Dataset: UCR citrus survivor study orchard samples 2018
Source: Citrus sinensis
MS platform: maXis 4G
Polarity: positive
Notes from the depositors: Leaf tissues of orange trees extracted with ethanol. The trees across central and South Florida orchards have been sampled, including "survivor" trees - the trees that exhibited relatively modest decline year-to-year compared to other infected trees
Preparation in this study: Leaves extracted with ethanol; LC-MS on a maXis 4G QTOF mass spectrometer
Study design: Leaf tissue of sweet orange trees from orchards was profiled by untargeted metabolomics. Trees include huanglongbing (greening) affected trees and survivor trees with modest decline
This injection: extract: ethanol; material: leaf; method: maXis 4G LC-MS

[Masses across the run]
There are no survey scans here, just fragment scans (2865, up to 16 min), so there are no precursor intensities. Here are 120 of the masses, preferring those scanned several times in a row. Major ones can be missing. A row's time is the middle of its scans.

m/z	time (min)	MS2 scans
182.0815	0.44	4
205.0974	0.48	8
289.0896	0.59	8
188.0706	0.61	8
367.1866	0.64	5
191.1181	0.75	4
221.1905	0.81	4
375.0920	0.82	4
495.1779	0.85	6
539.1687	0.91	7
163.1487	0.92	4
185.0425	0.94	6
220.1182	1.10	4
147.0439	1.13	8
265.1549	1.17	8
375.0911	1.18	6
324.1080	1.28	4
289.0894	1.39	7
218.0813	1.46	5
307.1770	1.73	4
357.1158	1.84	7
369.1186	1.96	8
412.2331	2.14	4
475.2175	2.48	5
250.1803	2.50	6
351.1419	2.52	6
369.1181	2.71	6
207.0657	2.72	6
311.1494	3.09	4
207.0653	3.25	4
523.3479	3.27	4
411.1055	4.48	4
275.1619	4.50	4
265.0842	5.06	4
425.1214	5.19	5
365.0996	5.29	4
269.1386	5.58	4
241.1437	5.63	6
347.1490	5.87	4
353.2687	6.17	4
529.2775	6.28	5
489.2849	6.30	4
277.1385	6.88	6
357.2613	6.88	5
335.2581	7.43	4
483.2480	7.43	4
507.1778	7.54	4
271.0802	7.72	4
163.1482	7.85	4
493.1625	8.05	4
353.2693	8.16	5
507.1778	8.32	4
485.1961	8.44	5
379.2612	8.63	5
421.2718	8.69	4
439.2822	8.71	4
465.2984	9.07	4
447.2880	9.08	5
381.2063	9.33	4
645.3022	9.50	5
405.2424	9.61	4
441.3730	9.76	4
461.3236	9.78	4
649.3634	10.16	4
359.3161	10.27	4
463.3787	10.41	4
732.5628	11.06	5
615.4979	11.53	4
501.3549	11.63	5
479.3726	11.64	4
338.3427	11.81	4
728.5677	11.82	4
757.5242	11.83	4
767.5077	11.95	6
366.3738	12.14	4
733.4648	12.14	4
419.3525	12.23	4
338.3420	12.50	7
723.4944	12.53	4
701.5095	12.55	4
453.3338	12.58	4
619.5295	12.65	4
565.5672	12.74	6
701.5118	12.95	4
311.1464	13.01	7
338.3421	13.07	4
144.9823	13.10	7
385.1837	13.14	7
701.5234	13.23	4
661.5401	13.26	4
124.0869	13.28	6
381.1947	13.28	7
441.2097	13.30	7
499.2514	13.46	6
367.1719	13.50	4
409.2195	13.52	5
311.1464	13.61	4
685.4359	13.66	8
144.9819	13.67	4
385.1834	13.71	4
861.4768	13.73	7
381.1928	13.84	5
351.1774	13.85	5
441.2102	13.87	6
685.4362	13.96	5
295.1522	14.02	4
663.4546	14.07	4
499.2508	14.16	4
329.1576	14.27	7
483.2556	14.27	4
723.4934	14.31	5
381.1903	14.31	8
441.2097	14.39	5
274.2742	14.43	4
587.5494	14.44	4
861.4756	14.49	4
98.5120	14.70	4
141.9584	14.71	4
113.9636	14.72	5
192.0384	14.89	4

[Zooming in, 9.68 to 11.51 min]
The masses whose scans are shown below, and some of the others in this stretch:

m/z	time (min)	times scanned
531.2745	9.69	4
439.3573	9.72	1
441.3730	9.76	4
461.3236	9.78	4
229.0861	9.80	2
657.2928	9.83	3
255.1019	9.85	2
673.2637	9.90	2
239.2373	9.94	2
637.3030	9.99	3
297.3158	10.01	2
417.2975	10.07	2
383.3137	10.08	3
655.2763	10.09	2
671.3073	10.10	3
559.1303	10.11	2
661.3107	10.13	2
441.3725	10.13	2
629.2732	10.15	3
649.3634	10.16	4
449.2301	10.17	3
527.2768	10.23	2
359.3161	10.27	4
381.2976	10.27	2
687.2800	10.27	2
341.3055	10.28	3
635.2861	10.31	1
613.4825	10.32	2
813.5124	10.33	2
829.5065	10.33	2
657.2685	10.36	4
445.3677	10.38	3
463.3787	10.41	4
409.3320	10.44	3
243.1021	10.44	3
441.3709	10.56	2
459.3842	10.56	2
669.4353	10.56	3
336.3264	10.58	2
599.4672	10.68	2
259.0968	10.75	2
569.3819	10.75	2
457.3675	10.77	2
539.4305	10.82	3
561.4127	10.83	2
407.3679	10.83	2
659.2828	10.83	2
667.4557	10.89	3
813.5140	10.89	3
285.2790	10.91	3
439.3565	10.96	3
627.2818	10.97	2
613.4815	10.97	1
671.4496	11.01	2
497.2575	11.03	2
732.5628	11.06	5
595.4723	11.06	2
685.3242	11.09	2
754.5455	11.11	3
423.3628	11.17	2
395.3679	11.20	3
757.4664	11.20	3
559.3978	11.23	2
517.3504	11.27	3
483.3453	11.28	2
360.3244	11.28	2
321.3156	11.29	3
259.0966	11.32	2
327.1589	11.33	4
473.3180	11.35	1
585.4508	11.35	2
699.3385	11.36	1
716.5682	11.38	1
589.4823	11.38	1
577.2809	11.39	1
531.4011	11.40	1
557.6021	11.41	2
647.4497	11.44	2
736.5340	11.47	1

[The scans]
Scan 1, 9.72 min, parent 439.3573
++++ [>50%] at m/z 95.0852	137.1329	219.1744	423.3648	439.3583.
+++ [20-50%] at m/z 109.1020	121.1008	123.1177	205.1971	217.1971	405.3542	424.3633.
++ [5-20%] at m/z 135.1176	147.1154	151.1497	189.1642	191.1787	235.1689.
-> Composition C30H47O2+; not identified further. Likely class: Prenol lipids.
Fragment ions:
- 439.3583 precursor
- 235.1689 C15H23O2+
- 219.1744 C15H23O+
- 191.1787 C14H23+
- 189.1642 C14H21+
- 137.1329 C10H17+
- 135.1176 C10H15+
- 123.1177 C9H15+
- 121.1008 C9H13+
- 109.1020 C8H13+
- 95.0852 C7H11+

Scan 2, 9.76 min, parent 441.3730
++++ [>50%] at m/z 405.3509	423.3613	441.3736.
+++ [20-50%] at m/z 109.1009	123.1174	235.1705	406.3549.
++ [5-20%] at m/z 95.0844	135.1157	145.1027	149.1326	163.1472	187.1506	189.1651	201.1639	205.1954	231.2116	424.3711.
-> Likely formula C30H48O2 ([M+H]+, ion C30H49O2+).
Fragment ions:
- 441.3736 precursor
- 424.3711 C30H48O+•
- 423.3613 C30H47O+ (loss of H2O)
- 405.3509 C30H45+ (loss of 2 H2O)
- 231.2116 C17H27+
- 205.1954 C15H25+
- 201.1639 C15H21+
- 163.1472 C12H19+
- 149.1326 C11H17+
- 123.1174 C9H15+
- 109.1009 C8H13+

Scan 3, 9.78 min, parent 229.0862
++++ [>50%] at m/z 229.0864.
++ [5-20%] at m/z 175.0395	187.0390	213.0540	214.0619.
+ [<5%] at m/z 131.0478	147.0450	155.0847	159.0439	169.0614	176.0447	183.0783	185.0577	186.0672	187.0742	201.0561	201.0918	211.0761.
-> Likely formula C14H12O3 ([M+H]+, ion C14H13O3+).
Fragment ions:
- 229.0864 precursor
- 214.0619 C13H10O3+•
- 213.0540 C13H9O3+ (loss of CH4)
- 211.0761 C14H11O2+ (loss of H2O)
- 201.0918 C13H13O2+ (loss of CO)
- 187.0390 C11H7O3+ (loss of C3H6)
- 186.0672 C12H10O2+•
- 175.0395 C10H7O3+ (loss of C4H6)
- 159.0439 C10H7O2+ (loss of C4H6O)
- 155.0847 C12H11+ (loss of C2H2O3)
- 147.0450 C9H7O2+ (loss of C5H6O)
Chance of each structure for C14H12O3 [M+H]+:
- Seselin, CC1(C)C=Cc2c(ccc3ccc(=O)oc23)O1 (19%)
- Xanthyletin, CC1(C)C=Cc2cc3ccc(=O)oc3cc2O1 (11%)
- none of these (70%)

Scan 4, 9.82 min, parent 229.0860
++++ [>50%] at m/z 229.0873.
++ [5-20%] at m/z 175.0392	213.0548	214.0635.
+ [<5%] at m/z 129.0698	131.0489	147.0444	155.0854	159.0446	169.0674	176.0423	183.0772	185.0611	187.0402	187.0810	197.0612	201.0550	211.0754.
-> Likely formula C14H12O3 ([M+H]+, ion C14H13O3+).
Fragment ions:
- 229.0873 precursor
- 213.0548 C13H9O3+ (loss of CH4)
- 211.0754 C14H11O2+ (loss of H2O)
- 201.0550 C12H9O3+ (loss of C2H4)
- 175.0392 C10H7O3+ (loss of C4H6)
- 159.0446 C10H7O2+ (loss of C4H6O)
- 155.0854 C12H11+ (loss of C2H2O3)
- 147.0444 C9H7O2+ (loss of C5H6O)
- 131.0489 C9H7O+ (loss of C5H6O2)
- 129.0698 C10H9+
Chance of each structure for C14H12O3 [M+H]+:
- Seselin, CC1(C)C=Cc2c(ccc3ccc(=O)oc23)O1 (19%)
- Xanthyletin, CC1(C)C=Cc2cc3ccc(=O)oc3cc2O1 (11%)
- none of these (70%)

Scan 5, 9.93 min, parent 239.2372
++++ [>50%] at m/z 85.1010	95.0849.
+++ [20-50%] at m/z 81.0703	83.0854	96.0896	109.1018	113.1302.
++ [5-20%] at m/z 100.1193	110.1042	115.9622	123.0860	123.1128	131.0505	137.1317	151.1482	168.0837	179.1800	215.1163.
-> Composition C16H31O+; not identified further.
Fragment ions:
- 179.1800 C13H23+ (loss of C3H8O)
- 151.1482 C11H19+ (loss of C5H12O)
- 137.1317 C10H17+
- 109.1018 C8H13+
- 95.0849 C7H11+
- 85.1010 C6H13+
- 83.0854 C6H11+
- 81.0703 C6H9+

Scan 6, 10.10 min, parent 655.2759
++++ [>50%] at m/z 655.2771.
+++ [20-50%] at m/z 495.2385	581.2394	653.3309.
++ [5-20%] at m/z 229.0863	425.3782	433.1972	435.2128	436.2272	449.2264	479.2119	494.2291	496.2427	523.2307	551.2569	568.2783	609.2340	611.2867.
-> Best ion formula, uncertain: C36H39N4O8+.
Fragment ions:
- 655.2771 precursor
- 611.2867 C35H39N4O6+ (loss of CO2)
- 609.2340 C34H33N4O7+ (loss of C2H6O)
- 581.2394 C33H33N4O6+ (loss of C3H6O2)
- 494.2291 C27H32N3O6+
- 436.2272 C30H30NO2+
- 435.2128 C22H31N2O7+
- 433.1972 C22H29N2O7+
- 229.0863 C14H13O3+

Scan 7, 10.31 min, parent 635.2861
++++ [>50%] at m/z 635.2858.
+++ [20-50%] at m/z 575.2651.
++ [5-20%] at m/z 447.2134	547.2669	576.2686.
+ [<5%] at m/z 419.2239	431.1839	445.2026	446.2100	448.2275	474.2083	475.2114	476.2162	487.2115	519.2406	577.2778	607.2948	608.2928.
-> Likely formula C37H38N4O6 ([M+H]+, ion C37H39N4O6+).
Fragment ions:
- 635.2858 precursor
- 575.2651 C35H35N4O4+ (loss of C2H4O2)
- 476.2162 C27H30N3O5+
- 474.2083 C35H26N2+•
- 448.2275 C31H30NO2+
- 445.2026 C29H25N4O+
- 419.2239 C28H27N4+

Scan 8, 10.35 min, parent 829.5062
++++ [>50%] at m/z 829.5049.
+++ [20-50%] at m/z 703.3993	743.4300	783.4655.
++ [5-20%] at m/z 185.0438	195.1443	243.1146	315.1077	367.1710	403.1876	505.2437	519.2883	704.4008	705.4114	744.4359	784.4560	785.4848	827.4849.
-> Losses from the precursor: C2H6O to 783.4655.

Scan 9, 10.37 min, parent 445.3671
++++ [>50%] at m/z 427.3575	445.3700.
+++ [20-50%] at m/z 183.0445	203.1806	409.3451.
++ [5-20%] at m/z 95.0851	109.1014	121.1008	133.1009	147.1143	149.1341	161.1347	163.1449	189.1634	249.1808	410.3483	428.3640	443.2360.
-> Composition C29H49O3+; not identified further.
Fragment ions:
- 445.3700 precursor
- 428.3640 C29H48O2+•
- 427.3575 C29H47O2+ (loss of H2O)
- 409.3451 C29H45O+ (loss of 2 H2O)
- 189.1634 C14H21+
- 133.1009 C10H13+
- 121.1008 C9H13+
- 109.1014 C8H13+
- 95.0851 C7H11+

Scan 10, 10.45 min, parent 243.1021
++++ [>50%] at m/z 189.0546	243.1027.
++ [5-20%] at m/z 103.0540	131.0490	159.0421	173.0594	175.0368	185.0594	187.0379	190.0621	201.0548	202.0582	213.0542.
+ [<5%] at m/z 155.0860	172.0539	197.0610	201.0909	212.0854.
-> Composition C15H15O3+; not identified further.
Fragment ions:
- 243.1027 precursor
- 213.0542 C13H9O3+ (loss of C2H6)
- 201.0909 C13H13O2+ (loss of C2H2O)
- 201.0548 C12H9O3+ (loss of C3H6)
- 189.0546 C11H9O3+ (loss of C4H6)
- 185.0594 C12H9O2+ (loss of C3H6O)
- 173.0594 C11H9O2+ (loss of C4H6O)
- 155.0860 C12H11+ (loss of C3H4O3)
- 131.0490 C9H7O+
- 103.0540 C8H7+

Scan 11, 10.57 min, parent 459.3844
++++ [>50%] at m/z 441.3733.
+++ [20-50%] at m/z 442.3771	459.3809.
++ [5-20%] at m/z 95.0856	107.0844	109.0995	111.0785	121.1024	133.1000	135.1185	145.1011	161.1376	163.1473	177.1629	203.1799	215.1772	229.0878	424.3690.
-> Composition C30H51O3+; not identified further.
Fragment ions:
- 459.3809 precursor
- 441.3733 C30H49O2+ (loss of H2O)
- 424.3690 C30H48O+•
- 203.1799 C15H23+
- 177.1629 C13H21+
- 163.1473 C12H19+
- 145.1011 C11H13+
- 95.0856 C7H11+
Chance of each structure for C30H50O3 [M+H]+:
- soyasapogenol B, CC1(C)CC(O)C2(C)CCC3(C)C(=CCC4C5(C)CCC(O)C(C)(CO)C5CCC43C)C2C1 (7%)
- CC(C)CCCC(C)C1CCC2C3CC=C4CC(C(CO)C(=O)O)CCC4(C)C3CCC12C (5%)
- none of these (88%)

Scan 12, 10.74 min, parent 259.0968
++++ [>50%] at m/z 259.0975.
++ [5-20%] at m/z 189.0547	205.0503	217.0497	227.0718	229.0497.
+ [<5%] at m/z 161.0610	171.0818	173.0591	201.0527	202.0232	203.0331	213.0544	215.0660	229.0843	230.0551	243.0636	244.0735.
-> Likely formula C15H14O4 ([M+H]+, ion C15H15O4+).
Fragment ions:
- 259.0975 precursor
- 244.0735 C14H12O4+•
- 229.0497 C13H9O4+ (loss of C2H6)
- 217.0497 C12H9O4+ (loss of C3H6)
- 213.0544 C13H9O3+ (loss of C2H6O)
- 205.0503 C11H9O4+ (loss of C4H6)
- 203.0331 C11H7O4+ (loss of C4H8)
- 189.0547 C11H9O3+ (loss of C4H6O)
- 173.0591 C11H9O2+ (loss of C4H6O2)
Chance of each structure for C15H14O4 [M+H]+:
- Xanthoxyletin, COc1c2c(cc3oc(=O)ccc13)OC(C)(C)C=C2 (24%)
- 5-Methoxyseselin, COc1cc2c(c3oc(=O)ccc13)C=CC(C)(C)O2 (7%)
- none of these (69%)

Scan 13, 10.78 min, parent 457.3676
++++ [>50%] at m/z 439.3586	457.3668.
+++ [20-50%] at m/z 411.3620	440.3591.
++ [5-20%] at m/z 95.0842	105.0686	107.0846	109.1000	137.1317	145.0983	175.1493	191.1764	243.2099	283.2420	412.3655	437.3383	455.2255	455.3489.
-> Composition C30H49O3+; not identified further.
Fragment ions:
- 457.3668 precursor
- 439.3586 C30H47O2+ (loss of H2O)
- 411.3620 C29H47O+ (loss of CH2O2)
- 283.2420 C21H31+
- 243.2099 C18H27+
- 137.1317 C10H17+
- 107.0846 C8H11+
Chance of each structure for C30H48O3 [M+H]+:
- Betulinic Acid, C=C(C)C1CCC2(C(=O)O)CCC3(C)C(CCC4C5(C)CCC(O)C(C)(C)C5CCC43C)C12 (7%)
- Oleanolic acid, CC1(C)CCC2(C(=O)O)CCC3(C)C(=CCC4C5(C)CCC(O)C(C)(C)C5CCC43C)C2C1 (6%)
- Masticadienolic acid, CC(=CCCC(C)C1CCC2(C)C3=CCC4C(C)(C)C(O)CCC4(C)C3CCC12C)C(=O)O (6%)
- Polpunonic acid, CC1C(=O)CCC2C1(C)CCC1C2(C)CCC2(C)C3CC(C)(C(=O)O)CCC3(C)CCC12C (5%)
- none of these (76%)

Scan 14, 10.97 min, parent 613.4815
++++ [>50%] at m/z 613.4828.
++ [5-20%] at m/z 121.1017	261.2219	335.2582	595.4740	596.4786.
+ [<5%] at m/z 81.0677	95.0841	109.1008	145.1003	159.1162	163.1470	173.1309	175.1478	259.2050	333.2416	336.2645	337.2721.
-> Likely formula C39H64O5 ([M+H]+, ion C39H65O5+). Likely class: Glycerolipids.
Fragment ions:
- 613.4828 precursor
- 596.4786 C39H64O4+•
- 595.4740 C39H63O4+ (loss of H2O)
- 335.2582 C21H35O3+
- 333.2416 C21H33O3+
- 261.2219 C18H29O+
- 259.2050 C18H27O+
- 175.1478 C13H19+
- 159.1162 C12H15+
- 145.1003 C11H13+
- 121.1017 C9H13+
- 109.1008 C8H13+

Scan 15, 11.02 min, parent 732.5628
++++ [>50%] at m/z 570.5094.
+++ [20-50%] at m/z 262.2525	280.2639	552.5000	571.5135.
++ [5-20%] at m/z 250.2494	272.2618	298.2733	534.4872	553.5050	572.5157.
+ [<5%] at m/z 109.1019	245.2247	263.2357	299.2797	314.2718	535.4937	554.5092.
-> Likely formula C40H77NO10 ([M+H]+, ion C40H78NO10+).
Fragment ions:
- 570.5094 C34H68NO5+
- 552.5000 C34H66NO4+
- 534.4872 C34H64NO3+
- 298.2733 C18H36NO2+
- 280.2639 C18H34NO+
- 262.2525 C18H32N+

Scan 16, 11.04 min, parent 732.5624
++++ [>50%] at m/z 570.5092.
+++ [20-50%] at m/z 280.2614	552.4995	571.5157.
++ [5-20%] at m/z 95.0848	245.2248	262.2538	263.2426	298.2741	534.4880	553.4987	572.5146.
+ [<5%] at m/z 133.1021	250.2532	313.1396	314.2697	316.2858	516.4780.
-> Likely formula C40H77NO10 ([M+H]+, ion C40H78NO10+).
Fragment ions:
- 570.5092 C34H68NO5+
- 553.4987 C38H65O2+
- 552.4995 C34H66NO4+
- 534.4880 C34H64NO3+
- 298.2741 C18H36NO2+
- 262.2538 C18H32N+
- 133.1021 C10H13+
- 95.0848 C7H11+

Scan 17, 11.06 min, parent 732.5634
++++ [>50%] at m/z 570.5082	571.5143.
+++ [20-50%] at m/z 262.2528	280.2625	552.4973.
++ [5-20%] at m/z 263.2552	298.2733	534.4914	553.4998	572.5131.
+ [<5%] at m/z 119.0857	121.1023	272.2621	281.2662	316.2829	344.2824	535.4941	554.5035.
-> Likely formula C40H77NO10 ([M+H]+, ion C40H78NO10+).
Fragment ions:
- 570.5082 C34H68NO5+
- 552.4973 C34H66NO4+
- 298.2733 C18H36NO2+
- 280.2625 C18H34NO+
- 262.2528 C18H32N+

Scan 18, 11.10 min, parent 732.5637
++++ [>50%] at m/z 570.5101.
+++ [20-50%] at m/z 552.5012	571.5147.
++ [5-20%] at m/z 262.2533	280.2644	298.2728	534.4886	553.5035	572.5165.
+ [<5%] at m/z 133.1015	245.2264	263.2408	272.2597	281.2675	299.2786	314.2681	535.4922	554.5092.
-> Likely formula C40H77NO10 ([M+H]+, ion C40H78NO10+).
Fragment ions:
- 570.5101 C34H68NO5+
- 534.4886 C34H64NO3+
- 280.2644 C18H34NO+
- 262.2533 C18H32N+

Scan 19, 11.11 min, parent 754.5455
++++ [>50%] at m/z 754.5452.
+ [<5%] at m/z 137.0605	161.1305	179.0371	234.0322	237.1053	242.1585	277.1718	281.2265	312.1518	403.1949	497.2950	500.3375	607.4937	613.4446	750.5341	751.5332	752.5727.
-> Elutes with scan 15, and together they fit one molecule, C40H77NO10, as [M+H]+ there and [M+Na]+ here. Tentatively the lipid HexCer 34:1;O4 (C40H77NO10, [M+Na]+). A better scan would help confirm this.
Fragment ions:
- 754.5452 precursor
- 613.4446 C38H61O6+
- 607.4937 C37H67O6+
- 281.2265 C21H29+
- 137.0605 C8H9O2+

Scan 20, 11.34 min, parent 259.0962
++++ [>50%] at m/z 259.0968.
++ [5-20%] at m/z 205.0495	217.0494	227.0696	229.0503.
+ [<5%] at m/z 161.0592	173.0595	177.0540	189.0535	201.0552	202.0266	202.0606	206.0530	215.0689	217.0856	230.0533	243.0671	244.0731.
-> Composition C15H15O4+; not identified further. May be an in-source fragment.
Fragment ions:
- 259.0968 precursor
- 244.0731 C14H12O4+•
- 229.0503 C13H9O4+ (loss of C2H6)
- 227.0696 C14H11O3+ (loss of CH4O)
- 217.0856 C13H13O3+ (loss of C2H2O)
- 217.0494 C12H9O4+ (loss of C3H6)
- 205.0495 C11H9O4+ (loss of C4H6)
- 202.0266 C11H6O4+•
- 201.0552 C12H9O3+ (loss of C3H6O)
- 177.0540 C10H9O3+ (loss of C5H6O)
- 173.0595 C11H9O2+ (loss of C4H6O2)
- 161.0592 C10H9O2+ (loss of C5H6O2)

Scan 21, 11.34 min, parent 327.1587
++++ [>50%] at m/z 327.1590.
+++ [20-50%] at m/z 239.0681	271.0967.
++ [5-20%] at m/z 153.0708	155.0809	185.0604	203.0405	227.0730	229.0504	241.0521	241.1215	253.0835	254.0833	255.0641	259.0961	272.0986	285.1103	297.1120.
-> Composition C20H23O4+; not identified further. A better scan would help confirm this.

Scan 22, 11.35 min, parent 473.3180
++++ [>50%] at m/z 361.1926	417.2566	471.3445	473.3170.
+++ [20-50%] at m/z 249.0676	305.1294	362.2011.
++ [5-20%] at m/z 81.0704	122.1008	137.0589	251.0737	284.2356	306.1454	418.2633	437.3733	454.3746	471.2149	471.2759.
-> Best ion formula, uncertain: C29H46O3P+.
Fragment ions:
- 473.3170 precursor
- 418.2633 C25H39O3P+•
- 417.2566 C25H38O3P+ (loss of C4H8)
- 362.2011 C21H31O3P+•
- 361.1926 C21H30O3P+
- 305.1294 C17H22O3P+
- 249.0676 C13H14O3P+
- 81.0704 C6H9+

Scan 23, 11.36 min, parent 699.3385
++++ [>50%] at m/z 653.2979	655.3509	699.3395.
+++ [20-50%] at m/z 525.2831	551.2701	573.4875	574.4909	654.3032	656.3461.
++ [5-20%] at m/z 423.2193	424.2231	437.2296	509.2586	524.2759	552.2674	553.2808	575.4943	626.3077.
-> Losses from the precursor: C2H6O to 653.2979, C6H10O4 to 553.2808.

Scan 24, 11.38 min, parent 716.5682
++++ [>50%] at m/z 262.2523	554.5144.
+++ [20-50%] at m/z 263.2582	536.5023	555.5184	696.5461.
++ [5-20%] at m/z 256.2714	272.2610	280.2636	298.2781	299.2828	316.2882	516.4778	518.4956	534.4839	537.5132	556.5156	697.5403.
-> Probably HexCer 34:1;O3, C40H77NO9, as [M+H]+. A better scan would help confirm this.
Fragment ions:
- 554.5144 C34H68NO4+
- 536.5023 C34H66NO3+
- 280.2636 C18H34NO+
- 262.2523 C18H32N+

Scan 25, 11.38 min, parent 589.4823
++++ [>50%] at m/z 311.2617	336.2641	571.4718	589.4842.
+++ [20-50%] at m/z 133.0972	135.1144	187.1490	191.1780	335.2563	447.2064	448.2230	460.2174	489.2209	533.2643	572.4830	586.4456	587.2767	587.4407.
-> Best ion formula, uncertain: C37H65O5+.

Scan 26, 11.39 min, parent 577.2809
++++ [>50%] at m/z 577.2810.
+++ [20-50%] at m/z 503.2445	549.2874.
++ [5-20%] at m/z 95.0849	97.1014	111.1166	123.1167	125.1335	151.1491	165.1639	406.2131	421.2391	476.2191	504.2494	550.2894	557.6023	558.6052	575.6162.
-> Small ions: 165.1639 C12H21+, 123.1167 C9H15+, 111.1166 C8H15+, 97.1014 C7H13+, 95.0849 C7H11+.

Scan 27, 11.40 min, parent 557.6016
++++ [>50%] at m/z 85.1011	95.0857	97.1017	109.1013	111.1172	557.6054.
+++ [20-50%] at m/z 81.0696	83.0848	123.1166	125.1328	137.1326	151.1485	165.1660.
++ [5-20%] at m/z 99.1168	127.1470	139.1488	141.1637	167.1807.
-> Ranked ion formulas (unconfirmed): C40H77+ 0.82. Assuming C40H77+: peaks explained: 151.1485 C11H19+, 141.1637 C10H21+, 139.1488 C10H19+, 137.1326 C10H17+, 125.1328 C9H17+, 123.1166 C9H15+, 111.1172 C8H15+, 109.1013 C8H13+, 99.1168 C7H15+, 97.1017 C7H13+, 95.0857 C7H11+, 85.1011 C6H13+, 83.0848 C6H11+, 81.0696 C6H9+.

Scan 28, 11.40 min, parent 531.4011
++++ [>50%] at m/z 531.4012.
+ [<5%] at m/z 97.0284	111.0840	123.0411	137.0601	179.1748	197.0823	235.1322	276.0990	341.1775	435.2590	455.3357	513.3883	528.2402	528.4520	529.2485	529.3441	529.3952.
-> Small ions: 137.0601 C8H9O2+, 97.0284 C5H5O2+.

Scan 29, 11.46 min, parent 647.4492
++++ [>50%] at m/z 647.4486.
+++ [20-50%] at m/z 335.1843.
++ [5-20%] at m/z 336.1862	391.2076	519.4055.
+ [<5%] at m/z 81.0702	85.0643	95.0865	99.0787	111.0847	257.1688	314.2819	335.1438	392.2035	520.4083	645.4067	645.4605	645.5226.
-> Best ion formula, uncertain: C36H64NaO8+.
Fragment ions:
- 647.4486 precursor
- 519.4055 C32H55O5+
- 391.2076 C20H32NaO6+
- 335.1843 C19H27O5+
- 85.0643 C5H9O+
- 81.0702 C6H9+

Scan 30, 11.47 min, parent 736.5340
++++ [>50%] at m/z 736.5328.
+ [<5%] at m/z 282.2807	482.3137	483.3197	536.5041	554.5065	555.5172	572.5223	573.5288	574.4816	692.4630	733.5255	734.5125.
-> Best ion formula, uncertain: C40H75NNaO9+.

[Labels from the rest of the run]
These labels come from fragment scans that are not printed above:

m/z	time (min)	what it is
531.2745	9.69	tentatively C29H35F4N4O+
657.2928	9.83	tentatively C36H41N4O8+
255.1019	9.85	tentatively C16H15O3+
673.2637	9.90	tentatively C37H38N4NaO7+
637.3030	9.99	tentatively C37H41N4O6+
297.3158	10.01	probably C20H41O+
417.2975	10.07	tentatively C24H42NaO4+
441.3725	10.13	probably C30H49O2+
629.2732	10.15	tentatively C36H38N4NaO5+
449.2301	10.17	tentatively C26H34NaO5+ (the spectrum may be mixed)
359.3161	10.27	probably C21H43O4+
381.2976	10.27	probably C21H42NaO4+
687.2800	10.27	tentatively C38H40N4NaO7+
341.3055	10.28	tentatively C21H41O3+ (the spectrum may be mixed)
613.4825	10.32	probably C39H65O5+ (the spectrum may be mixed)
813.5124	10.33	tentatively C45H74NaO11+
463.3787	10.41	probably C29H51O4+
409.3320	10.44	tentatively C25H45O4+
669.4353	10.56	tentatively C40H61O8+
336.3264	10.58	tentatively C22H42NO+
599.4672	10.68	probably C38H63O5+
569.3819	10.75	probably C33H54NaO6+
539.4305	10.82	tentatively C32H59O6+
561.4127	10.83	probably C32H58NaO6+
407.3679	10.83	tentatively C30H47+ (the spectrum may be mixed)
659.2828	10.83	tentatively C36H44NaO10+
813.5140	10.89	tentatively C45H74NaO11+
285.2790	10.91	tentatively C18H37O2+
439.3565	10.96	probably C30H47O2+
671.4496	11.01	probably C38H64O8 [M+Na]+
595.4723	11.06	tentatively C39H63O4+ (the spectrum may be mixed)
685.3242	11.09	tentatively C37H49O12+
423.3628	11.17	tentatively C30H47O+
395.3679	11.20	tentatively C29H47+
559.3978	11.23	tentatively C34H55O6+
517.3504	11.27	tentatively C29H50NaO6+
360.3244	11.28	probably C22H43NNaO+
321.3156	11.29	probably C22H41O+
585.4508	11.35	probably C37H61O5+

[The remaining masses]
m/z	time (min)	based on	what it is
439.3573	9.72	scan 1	C30H47O2+
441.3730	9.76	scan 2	probably C30H48O2 [M+H]+
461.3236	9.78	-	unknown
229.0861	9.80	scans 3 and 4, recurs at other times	probably C14H12O3 [M+H]+ (perhaps background, or a peak's tail)
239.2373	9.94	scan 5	C16H31O+
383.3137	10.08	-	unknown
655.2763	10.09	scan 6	tentatively C36H39N4O8+
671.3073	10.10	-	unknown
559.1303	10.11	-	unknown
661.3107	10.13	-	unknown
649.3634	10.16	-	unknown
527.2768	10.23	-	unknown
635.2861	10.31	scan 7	probably C37H38N4O6 [M+H]+
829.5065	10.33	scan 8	unknown
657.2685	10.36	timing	probably [M+Na]+ of the molecule that gives 635.2861 (C37H38N4O6)
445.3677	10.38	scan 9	C29H49O3+
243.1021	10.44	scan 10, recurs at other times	C15H15O3+ (perhaps background, or a peak's tail)
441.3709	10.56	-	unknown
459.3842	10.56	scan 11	C30H51O3+
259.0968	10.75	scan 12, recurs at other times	probably C15H14O4 [M+H]+ (perhaps background, or a peak's tail)
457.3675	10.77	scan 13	C30H49O3+
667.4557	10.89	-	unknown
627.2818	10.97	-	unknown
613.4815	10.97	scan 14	probably C39H64O5 [M+H]+
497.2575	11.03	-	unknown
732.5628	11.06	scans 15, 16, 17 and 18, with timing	probably [M+H]+ of the molecule that gives 754.5455 (tentatively HexCer 34:1;O4)
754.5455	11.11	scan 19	tentatively HexCer 34:1;O4, C40H77NO10 [M+Na]+
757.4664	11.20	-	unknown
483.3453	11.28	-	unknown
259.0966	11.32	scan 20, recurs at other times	C15H15O4+ (perhaps background, or a peak's tail)
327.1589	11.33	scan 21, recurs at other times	probably C20H23O4+ (perhaps background, or a peak's tail)
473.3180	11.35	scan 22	tentatively C29H46O3P+
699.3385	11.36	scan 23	unknown
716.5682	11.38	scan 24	likely HexCer 34:1;O3, C40H77NO9 [M+H]+
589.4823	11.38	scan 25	tentatively C37H65O5+
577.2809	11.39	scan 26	unknown
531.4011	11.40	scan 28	unknown
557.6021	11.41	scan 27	unknown
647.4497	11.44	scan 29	tentatively C36H64NaO8+
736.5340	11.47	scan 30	tentatively C40H75NNaO9+

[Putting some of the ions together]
- At 10.31 min, 2 masses probably come from one molecule, C37H38N4O6: 635.2861 [M+H]+ and 657.2685 [M+Na]+.
- At 11.11 min, 2 masses probably come from one molecule, tentatively HexCer 34:1;O4 (C40H77NO10): 754.5455 [M+Na]+ and 732.5628 [M+H]+.